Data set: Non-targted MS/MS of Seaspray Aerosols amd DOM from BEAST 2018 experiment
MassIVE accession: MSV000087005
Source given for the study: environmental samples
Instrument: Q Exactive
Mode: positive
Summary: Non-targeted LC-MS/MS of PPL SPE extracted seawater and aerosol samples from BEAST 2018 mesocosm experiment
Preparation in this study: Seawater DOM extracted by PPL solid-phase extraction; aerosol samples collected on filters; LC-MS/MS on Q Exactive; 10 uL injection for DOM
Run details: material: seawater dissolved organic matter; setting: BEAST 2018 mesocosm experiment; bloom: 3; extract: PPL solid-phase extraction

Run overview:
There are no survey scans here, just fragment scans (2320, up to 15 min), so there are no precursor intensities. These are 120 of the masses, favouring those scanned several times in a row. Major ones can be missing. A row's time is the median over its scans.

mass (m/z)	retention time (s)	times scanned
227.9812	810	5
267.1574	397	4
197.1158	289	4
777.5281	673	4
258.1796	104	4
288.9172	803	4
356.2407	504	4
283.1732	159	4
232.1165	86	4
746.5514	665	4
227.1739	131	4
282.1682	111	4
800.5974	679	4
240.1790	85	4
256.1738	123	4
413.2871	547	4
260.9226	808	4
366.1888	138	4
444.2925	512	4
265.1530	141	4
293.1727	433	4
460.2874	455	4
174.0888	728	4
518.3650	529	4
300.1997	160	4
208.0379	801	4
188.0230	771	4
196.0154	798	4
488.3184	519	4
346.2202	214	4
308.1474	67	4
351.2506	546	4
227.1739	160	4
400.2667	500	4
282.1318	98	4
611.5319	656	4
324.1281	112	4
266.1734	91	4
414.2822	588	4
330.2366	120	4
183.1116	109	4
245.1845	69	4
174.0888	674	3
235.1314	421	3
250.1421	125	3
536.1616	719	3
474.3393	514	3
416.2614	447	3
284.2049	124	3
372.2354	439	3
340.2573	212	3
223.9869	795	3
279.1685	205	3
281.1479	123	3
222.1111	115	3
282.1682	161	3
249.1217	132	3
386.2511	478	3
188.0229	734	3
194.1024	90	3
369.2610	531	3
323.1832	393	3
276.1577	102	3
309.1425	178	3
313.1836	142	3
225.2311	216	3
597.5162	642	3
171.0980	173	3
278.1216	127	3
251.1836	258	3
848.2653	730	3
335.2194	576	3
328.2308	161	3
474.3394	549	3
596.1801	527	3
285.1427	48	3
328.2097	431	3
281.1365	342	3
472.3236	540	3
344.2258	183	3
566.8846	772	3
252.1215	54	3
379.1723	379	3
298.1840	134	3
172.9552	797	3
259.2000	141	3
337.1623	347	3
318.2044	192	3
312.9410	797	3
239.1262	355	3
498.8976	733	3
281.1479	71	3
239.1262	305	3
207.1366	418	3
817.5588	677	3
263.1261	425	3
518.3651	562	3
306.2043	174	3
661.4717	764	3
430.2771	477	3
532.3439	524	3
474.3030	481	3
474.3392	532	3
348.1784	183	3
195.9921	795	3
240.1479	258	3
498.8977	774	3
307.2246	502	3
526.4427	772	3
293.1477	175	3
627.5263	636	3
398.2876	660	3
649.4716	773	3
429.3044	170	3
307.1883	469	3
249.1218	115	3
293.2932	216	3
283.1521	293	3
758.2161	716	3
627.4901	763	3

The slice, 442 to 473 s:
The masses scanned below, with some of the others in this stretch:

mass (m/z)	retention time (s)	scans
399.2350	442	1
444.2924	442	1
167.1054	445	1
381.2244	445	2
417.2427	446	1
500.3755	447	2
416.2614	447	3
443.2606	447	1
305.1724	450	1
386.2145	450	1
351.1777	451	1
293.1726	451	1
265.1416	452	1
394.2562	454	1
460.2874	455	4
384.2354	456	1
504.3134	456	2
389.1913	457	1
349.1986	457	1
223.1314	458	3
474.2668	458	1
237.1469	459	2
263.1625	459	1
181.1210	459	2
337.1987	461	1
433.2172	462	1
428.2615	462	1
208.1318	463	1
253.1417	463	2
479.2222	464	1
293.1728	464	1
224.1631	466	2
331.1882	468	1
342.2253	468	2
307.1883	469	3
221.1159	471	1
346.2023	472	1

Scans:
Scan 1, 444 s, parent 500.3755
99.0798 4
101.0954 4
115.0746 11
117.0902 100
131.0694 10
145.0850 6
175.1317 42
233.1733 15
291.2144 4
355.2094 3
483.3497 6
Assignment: Likely PPG (8), CC(O)COC(C)COC(C)COC(C)COC(C)COC(C)COC(C)COC(C)CO (C24H50O9, [M+NH4]+). (p = 0.76). Class: Organooxygen compounds.
Annotated peaks: 99.0798: C6H11O+ | 115.0746: C6H11O2+ | 117.0902: C6H13O2+ | 131.0694: C6H11O3+ | 145.0850: C7H13O3+ | 175.1317: C9H19O3+ | 233.1733: C12H25O4+ | 483.3497: C24H51O9+ (NH3 lost)
Structure candidates for C24H50O9 [M+NH4]+, most likely first: 76% PPG (8), CC(O)COC(C)COC(C)COC(C)COC(C)COC(C)COC(C)COC(C)CO | 5% OCCCOCCCOCCCOCCCOCCCOCCCOCCCOCCCO | 4% CC(O)COC(C)COC(C)COC(C)COCC(C)OCC(C)OCC(C)OCC(C)O | 15% something else

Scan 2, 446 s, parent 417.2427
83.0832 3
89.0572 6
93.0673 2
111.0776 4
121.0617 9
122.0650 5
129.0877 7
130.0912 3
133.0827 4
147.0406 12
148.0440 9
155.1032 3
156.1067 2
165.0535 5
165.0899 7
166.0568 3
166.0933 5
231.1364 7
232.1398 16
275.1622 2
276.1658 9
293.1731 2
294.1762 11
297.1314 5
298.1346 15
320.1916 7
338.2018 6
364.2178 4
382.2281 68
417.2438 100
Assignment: Best ion formula, uncertain: C19H38NaO8+. Another ion of the same compound would help confirm this.

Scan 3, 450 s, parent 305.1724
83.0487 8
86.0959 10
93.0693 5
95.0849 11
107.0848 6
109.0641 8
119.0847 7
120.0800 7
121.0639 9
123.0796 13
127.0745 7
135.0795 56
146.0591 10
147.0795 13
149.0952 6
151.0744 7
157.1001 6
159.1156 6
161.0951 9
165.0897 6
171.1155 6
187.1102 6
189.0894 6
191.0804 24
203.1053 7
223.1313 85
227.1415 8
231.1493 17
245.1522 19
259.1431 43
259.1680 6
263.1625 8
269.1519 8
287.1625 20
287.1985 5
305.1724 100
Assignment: Precursor loses H2O to 287.1625, C2H4O2 to 245.1522. Low-mass fragments fit 171.1155 C13H15+, 159.1156 C12H15+, 157.1001 C12H13+, 151.0744 C9H11O2+, 149.0952 C10H13O+, 135.0795 C9H11O+, 127.0745 C7H11O2+, 123.0796 C8H11O+, 121.0639 C8H9O+, 120.0800 C8H10N+, 119.0847 C9H11+, 109.0641 C7H9O+, 107.0848 C8H11+, 95.0849 C7H11+, 93.0693 C7H9+, 86.0959 C5H12N+, 83.0487 C5H7O+. Formula: undetermined. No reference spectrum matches.

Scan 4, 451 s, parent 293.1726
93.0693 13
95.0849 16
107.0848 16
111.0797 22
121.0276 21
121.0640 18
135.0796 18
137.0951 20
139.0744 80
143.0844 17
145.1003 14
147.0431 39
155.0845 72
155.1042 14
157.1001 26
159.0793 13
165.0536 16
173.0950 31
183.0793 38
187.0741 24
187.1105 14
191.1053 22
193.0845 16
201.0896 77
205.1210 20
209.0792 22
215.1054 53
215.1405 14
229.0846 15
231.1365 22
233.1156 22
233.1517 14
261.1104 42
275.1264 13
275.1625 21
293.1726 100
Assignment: Best ion formula, uncertain: C17H25O4+. (p = 0.72).
Annotated peaks: 93.0693: C7H9+ | 95.0849: C7H11+ | 107.0848: C8H11+ | 111.0797: C7H11O+ | 121.0276: C7H5O2+ | 121.0640: C8H9O+ | 135.0796: C9H11O+ | 137.0951: C9H13O+ | 139.0744: C8H11O2+ | 143.0844: C11H11+ | 145.1003: C11H13+ | 147.0431: C9H7O2+ | 155.0845: C12H11+ | 157.1001: C12H13+ | 159.0793: C11H11O+ | 165.0536: C9H9O3+ | 173.0950: C12H13O+ | 187.1105: C13H15O+ | 191.1053: C12H15O2+ | 193.0845: C11H13O3+ | 205.1210: C13H17O2+ (C4H8O2 lost) | 209.0792: C11H13O4+ (C6H12 lost) | 215.1054: C14H15O2+ | 231.1365: C15H19O2+ (C2H6O2 lost) | 233.1156: C14H17O3+ (C3H8O lost) | 233.1517: C15H21O2+ (C2H4O2 lost) | 275.1625: C17H23O3+ (H2O lost) | 293.1726: C17H25O4+ precursor

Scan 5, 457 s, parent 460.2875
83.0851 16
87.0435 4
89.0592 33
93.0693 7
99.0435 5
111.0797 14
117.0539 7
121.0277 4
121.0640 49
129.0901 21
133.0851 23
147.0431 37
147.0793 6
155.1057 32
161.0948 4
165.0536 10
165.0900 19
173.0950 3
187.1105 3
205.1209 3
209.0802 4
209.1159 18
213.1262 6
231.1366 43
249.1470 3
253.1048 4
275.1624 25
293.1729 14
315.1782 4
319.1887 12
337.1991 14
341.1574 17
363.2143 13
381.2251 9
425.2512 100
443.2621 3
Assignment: Likely formula C23H38O8 ([M+NH4]+, ion C23H42NO8+). (p = 0.97).
Annotated peaks: 83.0851: C6H11+ | 87.0435: C4H7O2+ | 89.0592: C4H9O2+ | 93.0693: C7H9+ | 99.0435: C5H7O2+ | 111.0797: C7H11O+ | 117.0539: C5H9O3+ | 121.0640: C8H9O+ | 129.0901: C7H13O2+ | 133.0851: C6H13O3+ | 147.0431: C9H7O2+ | 147.0793: C10H11O+ | 155.1057: C9H15O2+ | 165.0536: C9H9O3+ | 165.0900: C10H13O2+ | 209.0802: C11H13O4+ | 209.1159: C12H17O3+ | 213.1262: C15H17O+ | 231.1366: C15H19O2+ | 363.2143: C21H31O5+ | 381.2251: C21H33O6+ | 425.2512: C23H37O7+ (H2O + NH3 lost)

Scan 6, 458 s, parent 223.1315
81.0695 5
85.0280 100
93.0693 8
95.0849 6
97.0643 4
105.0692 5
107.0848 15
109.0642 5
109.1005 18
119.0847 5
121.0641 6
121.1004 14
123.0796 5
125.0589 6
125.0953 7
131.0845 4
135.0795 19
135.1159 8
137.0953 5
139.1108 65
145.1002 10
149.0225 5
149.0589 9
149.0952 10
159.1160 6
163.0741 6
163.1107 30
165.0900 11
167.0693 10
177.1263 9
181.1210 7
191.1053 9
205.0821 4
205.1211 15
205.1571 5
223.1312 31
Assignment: Composition C13H19O3+; not identified further. (p = 1.00).
Annotated peaks: 81.0695: C6H9+ | 85.0280: C4H5O2+ | 93.0693: C7H9+ | 95.0849: C7H11+ | 105.0692: C8H9+ | 107.0848: C8H11+ | 109.0642: C7H9O+ | 109.1005: C8H13+ | 119.0847: C9H11+ | 121.0641: C8H9O+ | 121.1004: C9H13+ | 123.0796: C8H11O+ | 125.0589: C7H9O2+ (C6H10O lost) | 125.0953: C8H13O+ (C5H6O2 lost) | 135.0795: C9H11O+ (C4H8O2 lost) | 135.1159: C10H15+ (C3H4O3 lost) | 137.0953: C9H13O+ (C4H6O2 lost) | 139.1108: C9H15O+ (C4H4O2 lost) | 145.1002: C11H13+ (C2H6O3 lost) | 149.0589: C9H9O2+ (C4H10O lost) | 149.0952: C10H13O+ (C3H6O2 lost) | 159.1160: C12H15+ (CH2O2 + H2O lost) | 163.0741: C10H11O2+ (C3H8O lost) | 163.1107: C11H15O+ (C2H4O2 lost) | 165.0900: C10H13O2+ (C3H6O lost) | 167.0693: C9H11O3+ (C4H8 lost) | 177.1263: C12H17O+ (CH2O2 lost) | 181.1210: C11H17O2+ (C2H2O lost) | 191.1053: C12H15O2+ (CH4O lost) | 205.1211: C13H17O2+ (H2O lost) | 223.1312: C13H19O3+ precursor

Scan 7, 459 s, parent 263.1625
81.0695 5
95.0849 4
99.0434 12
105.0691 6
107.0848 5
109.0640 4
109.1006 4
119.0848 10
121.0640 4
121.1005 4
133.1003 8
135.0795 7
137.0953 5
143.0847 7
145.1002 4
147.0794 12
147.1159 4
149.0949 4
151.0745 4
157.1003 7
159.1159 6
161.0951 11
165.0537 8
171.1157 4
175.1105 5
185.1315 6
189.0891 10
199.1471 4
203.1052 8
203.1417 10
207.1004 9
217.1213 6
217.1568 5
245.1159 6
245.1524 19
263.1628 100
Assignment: Composition C16H23O3+; not identified further. (p = 1.00).
Annotated peaks: 81.0695: C6H9+ | 95.0849: C7H11+ | 99.0434: C5H7O2+ | 105.0691: C8H9+ | 107.0848: C8H11+ | 109.0640: C7H9O+ | 109.1006: C8H13+ | 119.0848: C9H11+ | 121.0640: C8H9O+ | 121.1005: C9H13+ | 133.1003: C10H13+ | 135.0795: C9H11O+ | 137.0953: C9H13O+ | 143.0847: C11H11+ | 145.1002: C11H13+ | 147.0794: C10H11O+ | 147.1159: C11H15+ | 149.0949: C10H13O+ | 151.0745: C9H11O2+ | 157.1003: C12H13+ | 159.1159: C12H15+ | 161.0951: C11H13O+ | 165.0537: C9H9O3+ (C7H14 lost) | 171.1157: C13H15+ (C3H8O3 lost) | 175.1105: C12H15O+ (C4H8O2 lost) | 185.1315: C14H17+ (C2H6O3 lost) | 189.0891: C12H13O2+ (C4H10O lost) | 199.1471: C15H19+ (CH2O2 + H2O lost) | 203.1052: C13H15O2+ (C3H8O lost) | 203.1417: C14H19O+ (C2H4O2 lost) | 207.1004: C12H15O3+ (C4H8 lost) | 217.1213: C14H17O2+ (C2H6O lost) | 217.1568: C15H21O+ (CH2O2 lost) | 245.1524: C16H21O2+ (H2O lost) | 263.1628: C16H23O3+ precursor

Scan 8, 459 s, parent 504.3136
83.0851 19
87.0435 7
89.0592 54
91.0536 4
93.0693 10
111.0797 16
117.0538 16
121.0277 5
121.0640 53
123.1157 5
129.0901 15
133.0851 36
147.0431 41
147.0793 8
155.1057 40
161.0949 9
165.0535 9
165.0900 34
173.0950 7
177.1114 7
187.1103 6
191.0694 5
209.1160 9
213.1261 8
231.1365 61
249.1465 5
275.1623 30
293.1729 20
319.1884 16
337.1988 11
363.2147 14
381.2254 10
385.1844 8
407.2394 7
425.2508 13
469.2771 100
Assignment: Likely formula C25H42O9 ([M+NH4]+, ion C25H46NO9+). (p = 0.78).
Annotated peaks: 83.0851: C6H11+ | 87.0435: C4H7O2+ | 89.0592: C4H9O2+ | 91.0536: C7H7+ | 93.0693: C7H9+ | 111.0797: C7H11O+ | 117.0538: C5H9O3+ | 121.0277: C7H5O2+ | 121.0640: C8H9O+ | 123.1157: C9H15+ | 129.0901: C7H13O2+ | 133.0851: C6H13O3+ | 147.0431: C9H7O2+ | 147.0793: C10H11O+ | 155.1057: C9H15O2+ | 161.0949: C11H13O+ | 165.0535: C9H9O3+ | 165.0900: C10H13O2+ | 173.0950: C12H13O+ | 177.1114: C8H17O4+ | 187.1103: C13H15O+ | 191.0694: C11H11O3+ | 209.1160: C12H17O3+ | 213.1261: C15H17O+ | 231.1365: C15H19O2+ | 249.1465: C15H21O3+ | 275.1623: C17H23O3+ | 407.2394: C23H35O6+ | 425.2508: C23H37O7+ | 469.2771: C25H41O8+ (H2O + NH3 lost)

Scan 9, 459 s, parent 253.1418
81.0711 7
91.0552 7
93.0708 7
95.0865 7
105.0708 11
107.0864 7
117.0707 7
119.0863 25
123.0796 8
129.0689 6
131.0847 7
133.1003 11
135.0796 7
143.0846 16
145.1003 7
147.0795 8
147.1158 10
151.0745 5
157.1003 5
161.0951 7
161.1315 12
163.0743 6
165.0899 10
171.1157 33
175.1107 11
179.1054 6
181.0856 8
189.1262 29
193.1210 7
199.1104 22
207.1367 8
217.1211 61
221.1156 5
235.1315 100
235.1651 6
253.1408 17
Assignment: Likely formula C14H20O4 ([M+H]+, ion C14H21O4+). (p = 0.94).
Annotated peaks: 123.0796: C8H11O+ | 129.0689: C10H9+ | 131.0847: C10H11+ | 133.1003: C10H13+ | 135.0796: C9H11O+ | 143.0846: C11H11+ | 145.1003: C11H13+ | 147.0795: C10H11O+ | 147.1158: C11H15+ | 151.0745: C9H11O2+ | 157.1003: C12H13+ | 161.0951: C11H13O+ (C3H8O3 lost) | 161.1315: C12H17+ (C2H4O4 lost) | 163.0743: C10H11O2+ (C4H10O2 lost) | 165.0899: C10H13O2+ (C4H8O2 lost) | 171.1157: C13H15+ | 175.1107: C12H15O+ (C2H6O3 lost) | 179.1054: C11H15O2+ (C3H6O2 lost) | 181.0856: C10H13O3+ (C4H8O lost) | 189.1262: C13H17O+ (CH2O2 + H2O lost) | 193.1210: C12H17O2+ (C2H4O2 lost) | 199.1104: C14H15O+ (3 H2O lost) | 207.1367: C13H19O2+ (CH2O2 lost) | 217.1211: C14H17O2+ (2 H2O lost) | 221.1156: C13H17O3+ (CH4O lost) | 235.1315: C14H19O3+ (H2O lost) | 253.1408: C14H21O4+ precursor

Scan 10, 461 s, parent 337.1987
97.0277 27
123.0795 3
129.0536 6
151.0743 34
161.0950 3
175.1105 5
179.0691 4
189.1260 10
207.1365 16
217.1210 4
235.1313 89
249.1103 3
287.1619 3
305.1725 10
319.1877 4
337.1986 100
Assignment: Likely formula C19H28O5 ([M+H]+, ion C19H29O5+). (p = 0.83).
Annotated peaks: 97.0277: C5H5O2+ | 129.0536: C6H9O3+ | 151.0743: C9H11O2+ | 175.1105: C12H15O+ | 179.0691: C10H11O3+ | 189.1260: C13H17O+ | 207.1365: C13H19O2+ | 217.1210: C14H17O2+ | 235.1313: C14H19O3+ | 305.1725: C18H25O4+ (CH4O lost) | 319.1877: C19H27O4+ (H2O lost) | 337.1986: C19H29O5+ precursor

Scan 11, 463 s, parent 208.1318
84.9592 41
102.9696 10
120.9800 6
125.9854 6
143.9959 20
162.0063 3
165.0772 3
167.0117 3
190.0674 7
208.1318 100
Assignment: Best ion formula, uncertain: C12H18NO2+.

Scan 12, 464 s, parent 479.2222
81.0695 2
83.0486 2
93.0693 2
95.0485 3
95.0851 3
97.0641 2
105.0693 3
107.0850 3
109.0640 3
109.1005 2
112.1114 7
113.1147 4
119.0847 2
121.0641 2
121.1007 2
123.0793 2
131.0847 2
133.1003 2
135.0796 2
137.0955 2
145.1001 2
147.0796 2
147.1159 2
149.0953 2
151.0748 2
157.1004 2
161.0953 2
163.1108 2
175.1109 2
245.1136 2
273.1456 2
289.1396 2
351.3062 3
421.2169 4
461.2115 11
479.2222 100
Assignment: Best ion formula, uncertain: C23H36NaO9+. Another ion of the same compound would help confirm this. (p = 0.53).
Annotated peaks: 81.0695: C6H9+ | 83.0486: C5H7O+ | 93.0693: C7H9+ | 95.0485: C6H7O+ | 95.0851: C7H11+ | 97.0641: C6H9O+ | 105.0693: C8H9+ | 107.0850: C8H11+ | 109.0640: C7H9O+ | 109.1005: C8H13+ | 119.0847: C9H11+ | 121.0641: C8H9O+ | 121.1007: C9H13+ | 123.0793: C8H11O+ | 131.0847: C10H11+ | 133.1003: C10H13+ | 135.0796: C9H11O+ | 137.0955: C9H13O+ | 145.1001: C11H13+ | 147.0796: C10H11O+ | 147.1159: C11H15+ | 149.0953: C10H13O+ | 151.0748: C9H11O2+ | 157.1004: C12H13+ | 161.0953: C11H13O+ | 163.1108: C11H15O+ | 175.1109: C12H15O+ | 245.1136: C13H18NaO3+ | 289.1396: C15H22NaO4+ | 421.2169: C21H34NaO7+ (C2H2O2 lost) | 461.2115: C23H34NaO8+ (H2O lost) | 479.2222: C23H36NaO9+ precursor

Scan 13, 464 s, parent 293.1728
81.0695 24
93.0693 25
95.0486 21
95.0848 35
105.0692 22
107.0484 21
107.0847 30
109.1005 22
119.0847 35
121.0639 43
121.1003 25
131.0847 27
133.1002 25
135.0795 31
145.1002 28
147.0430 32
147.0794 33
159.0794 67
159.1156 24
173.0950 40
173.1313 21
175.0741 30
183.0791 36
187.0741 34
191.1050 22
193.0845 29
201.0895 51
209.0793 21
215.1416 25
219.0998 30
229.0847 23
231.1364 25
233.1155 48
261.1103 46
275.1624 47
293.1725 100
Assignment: Composition C17H25O4+; not identified further. (p = 0.99).
Annotated peaks: 81.0695: C6H9+ | 93.0693: C7H9+ | 95.0486: C6H7O+ | 95.0848: C7H11+ | 105.0692: C8H9+ | 107.0484: C7H7O+ | 107.0847: C8H11+ | 109.1005: C8H13+ | 119.0847: C9H11+ | 121.0639: C8H9O+ | 121.1003: C9H13+ | 131.0847: C10H11+ | 133.1002: C10H13+ | 135.0795: C9H11O+ | 145.1002: C11H13+ | 147.0430: C9H7O2+ | 147.0794: C10H11O+ | 159.0794: C11H11O+ | 159.1156: C12H15+ | 173.0950: C12H13O+ | 173.1313: C13H17+ | 175.0741: C11H11O2+ | 191.1050: C12H15O2+ | 193.0845: C11H13O3+ | 209.0793: C11H13O4+ (C6H12 lost) | 215.1416: C15H19O+ (C2H6O3 lost) | 219.0998: C13H15O3+ (C4H10O lost) | 231.1364: C15H19O2+ (C2H6O2 lost) | 233.1155: C14H17O3+ (C3H8O lost) | 275.1624: C17H23O3+ (H2O lost) | 293.1725: C17H25O4+ precursor

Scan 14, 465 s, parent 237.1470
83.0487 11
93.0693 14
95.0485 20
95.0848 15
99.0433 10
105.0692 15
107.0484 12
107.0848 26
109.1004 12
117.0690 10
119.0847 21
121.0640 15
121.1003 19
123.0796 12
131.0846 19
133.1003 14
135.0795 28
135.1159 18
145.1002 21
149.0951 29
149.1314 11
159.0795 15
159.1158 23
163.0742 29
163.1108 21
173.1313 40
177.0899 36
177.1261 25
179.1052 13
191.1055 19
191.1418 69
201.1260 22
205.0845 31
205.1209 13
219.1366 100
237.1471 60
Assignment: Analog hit: Damsin | C=C1C(=O)OC2C1CCC(C)C1CCC(=O)C12C | [M+H]+ | delta -12.0000 | -C. Likely C14H20O3, observed as [M+H]+. The scaffold is a hypothesis.
Annotated peaks: 93.0693: C7H9+ | 95.0848: C7H11+ | 105.0692: C8H9+ | 107.0848: C8H11+ | 109.1004: C8H13+ | 117.0690: C9H9+ | 119.0847: C9H11+ | 121.0640: C8H9O+ | 121.1003: C9H13+ | 123.0796: C8H11O+ | 131.0846: C10H11+ | 133.1003: C10H13+ | 135.0795: C9H11O+ | 135.1159: C10H15+ | 145.1002: C11H13+ (C3H8O3 lost) | 149.0951: C10H13O+ (C4H8O2 lost) | 149.1314: C11H17+ (C3H4O3 lost) | 159.0795: C11H11O+ | 159.1158: C12H15+ (C2H6O3 lost) | 163.0742: C10H11O2+ (C4H10O lost) | 163.1108: C11H15O+ (C3H6O2 lost) | 173.1313: C13H17+ (CH2O2 + H2O lost) | 177.0899: C11H13O2+ (C3H8O lost) | 177.1261: C12H17O+ (C2H4O2 lost) | 179.1052: C11H15O2+ (C3H6O lost) | 191.1055: C12H15O2+ (C2H6O lost) | 191.1418: C13H19O+ (CH2O2 lost) | 201.1260: C14H17O+ (2 H2O lost) | 219.1366: C14H19O2+ (H2O lost) | 237.1471: C14H21O3+ precursor

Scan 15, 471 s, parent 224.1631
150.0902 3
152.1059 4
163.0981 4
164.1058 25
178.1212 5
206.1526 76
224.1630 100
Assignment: Likely formula C13H21NO2 ([M+H]+, ion C13H22NO2+). (p = 0.86).
Annotated peaks: 150.0902: C9H12NO+ (C4H10O lost) | 152.1059: C9H14NO+ (C4H8O lost) | 164.1058: C10H14NO+ (C3H8O lost) | 178.1212: C11H16NO+ (C2H6O lost) | 206.1526: C13H20NO+ (H2O lost) | 224.1630: C13H22NO2+ precursor

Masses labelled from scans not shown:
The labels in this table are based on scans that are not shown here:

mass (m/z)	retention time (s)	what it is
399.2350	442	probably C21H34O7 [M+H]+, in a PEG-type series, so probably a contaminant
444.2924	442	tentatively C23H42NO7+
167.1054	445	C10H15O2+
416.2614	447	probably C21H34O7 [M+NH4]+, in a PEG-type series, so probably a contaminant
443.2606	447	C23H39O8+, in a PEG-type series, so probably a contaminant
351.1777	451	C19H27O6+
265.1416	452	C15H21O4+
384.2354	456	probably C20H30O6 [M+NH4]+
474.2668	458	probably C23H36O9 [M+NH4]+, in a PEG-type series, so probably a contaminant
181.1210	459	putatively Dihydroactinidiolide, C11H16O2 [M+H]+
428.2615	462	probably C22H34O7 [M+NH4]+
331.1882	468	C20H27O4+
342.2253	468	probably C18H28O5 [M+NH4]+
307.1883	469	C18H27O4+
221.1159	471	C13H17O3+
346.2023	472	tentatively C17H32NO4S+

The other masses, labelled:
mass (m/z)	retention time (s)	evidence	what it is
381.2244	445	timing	probably [M+H-H2O]+ of the molecule that gives 399.2350 (C21H34O7), in a PEG-type series, so probably a contaminant
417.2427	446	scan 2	tentatively C19H38NaO8+
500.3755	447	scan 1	likely PPG (8), C24H50O9 [M+NH4]+, usually a lab contaminant
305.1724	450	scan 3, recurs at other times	unassigned (perhaps background, or a peak's tail)
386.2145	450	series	probably a PEG-type polymer or detergent, one of a series with steps of C2H4O
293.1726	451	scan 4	tentatively C17H25O4+
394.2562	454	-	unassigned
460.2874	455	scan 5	probably C23H38O8 [M+NH4]+, in a PEG-type series, so probably a contaminant
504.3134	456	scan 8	probably C25H42O9 [M+NH4]+, in a PEG-type series, so probably a contaminant
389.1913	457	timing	probably [M+Na]+ of the molecule that gives 384.2354 (C20H30O6)
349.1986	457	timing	probably [M+H-H2O]+ of the molecule that gives 384.2354 (C20H30O6)
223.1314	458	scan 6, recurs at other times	C13H19O3+ (perhaps background, or a peak's tail)
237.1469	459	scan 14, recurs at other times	probably C14H20O3 [M+H]+ (perhaps background, or a peak's tail)
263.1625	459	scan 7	C16H23O3+
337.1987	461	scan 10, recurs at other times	probably C19H28O5 [M+H]+ (perhaps background, or a peak's tail)
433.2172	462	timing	probably [M+Na]+ of the molecule that gives 428.2615 (C22H34O7)
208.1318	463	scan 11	tentatively C12H18NO2+
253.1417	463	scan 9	probably C14H20O4 [M+H]+
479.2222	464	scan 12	tentatively C23H36NaO9+
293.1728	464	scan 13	C17H25O4+
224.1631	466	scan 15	probably C13H21NO2 [M+H]+

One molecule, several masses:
- At 442 s, 2 masses probably come from one molecule, C21H34O7, in a PEG-type series, so probably a contaminant: 399.2350 [M+H]+ and 381.2244 [M+H-H2O]+.
- At 456 s, 3 masses probably come from one molecule, C20H30O6: 384.2354 [M+NH4]+, 389.1913 [M+Na]+ and 349.1986 [M+H-H2O]+.
- At 462 s, 2 masses probably come from one molecule, C22H34O7: 428.2615 [M+NH4]+ and 433.2172 [M+Na]+.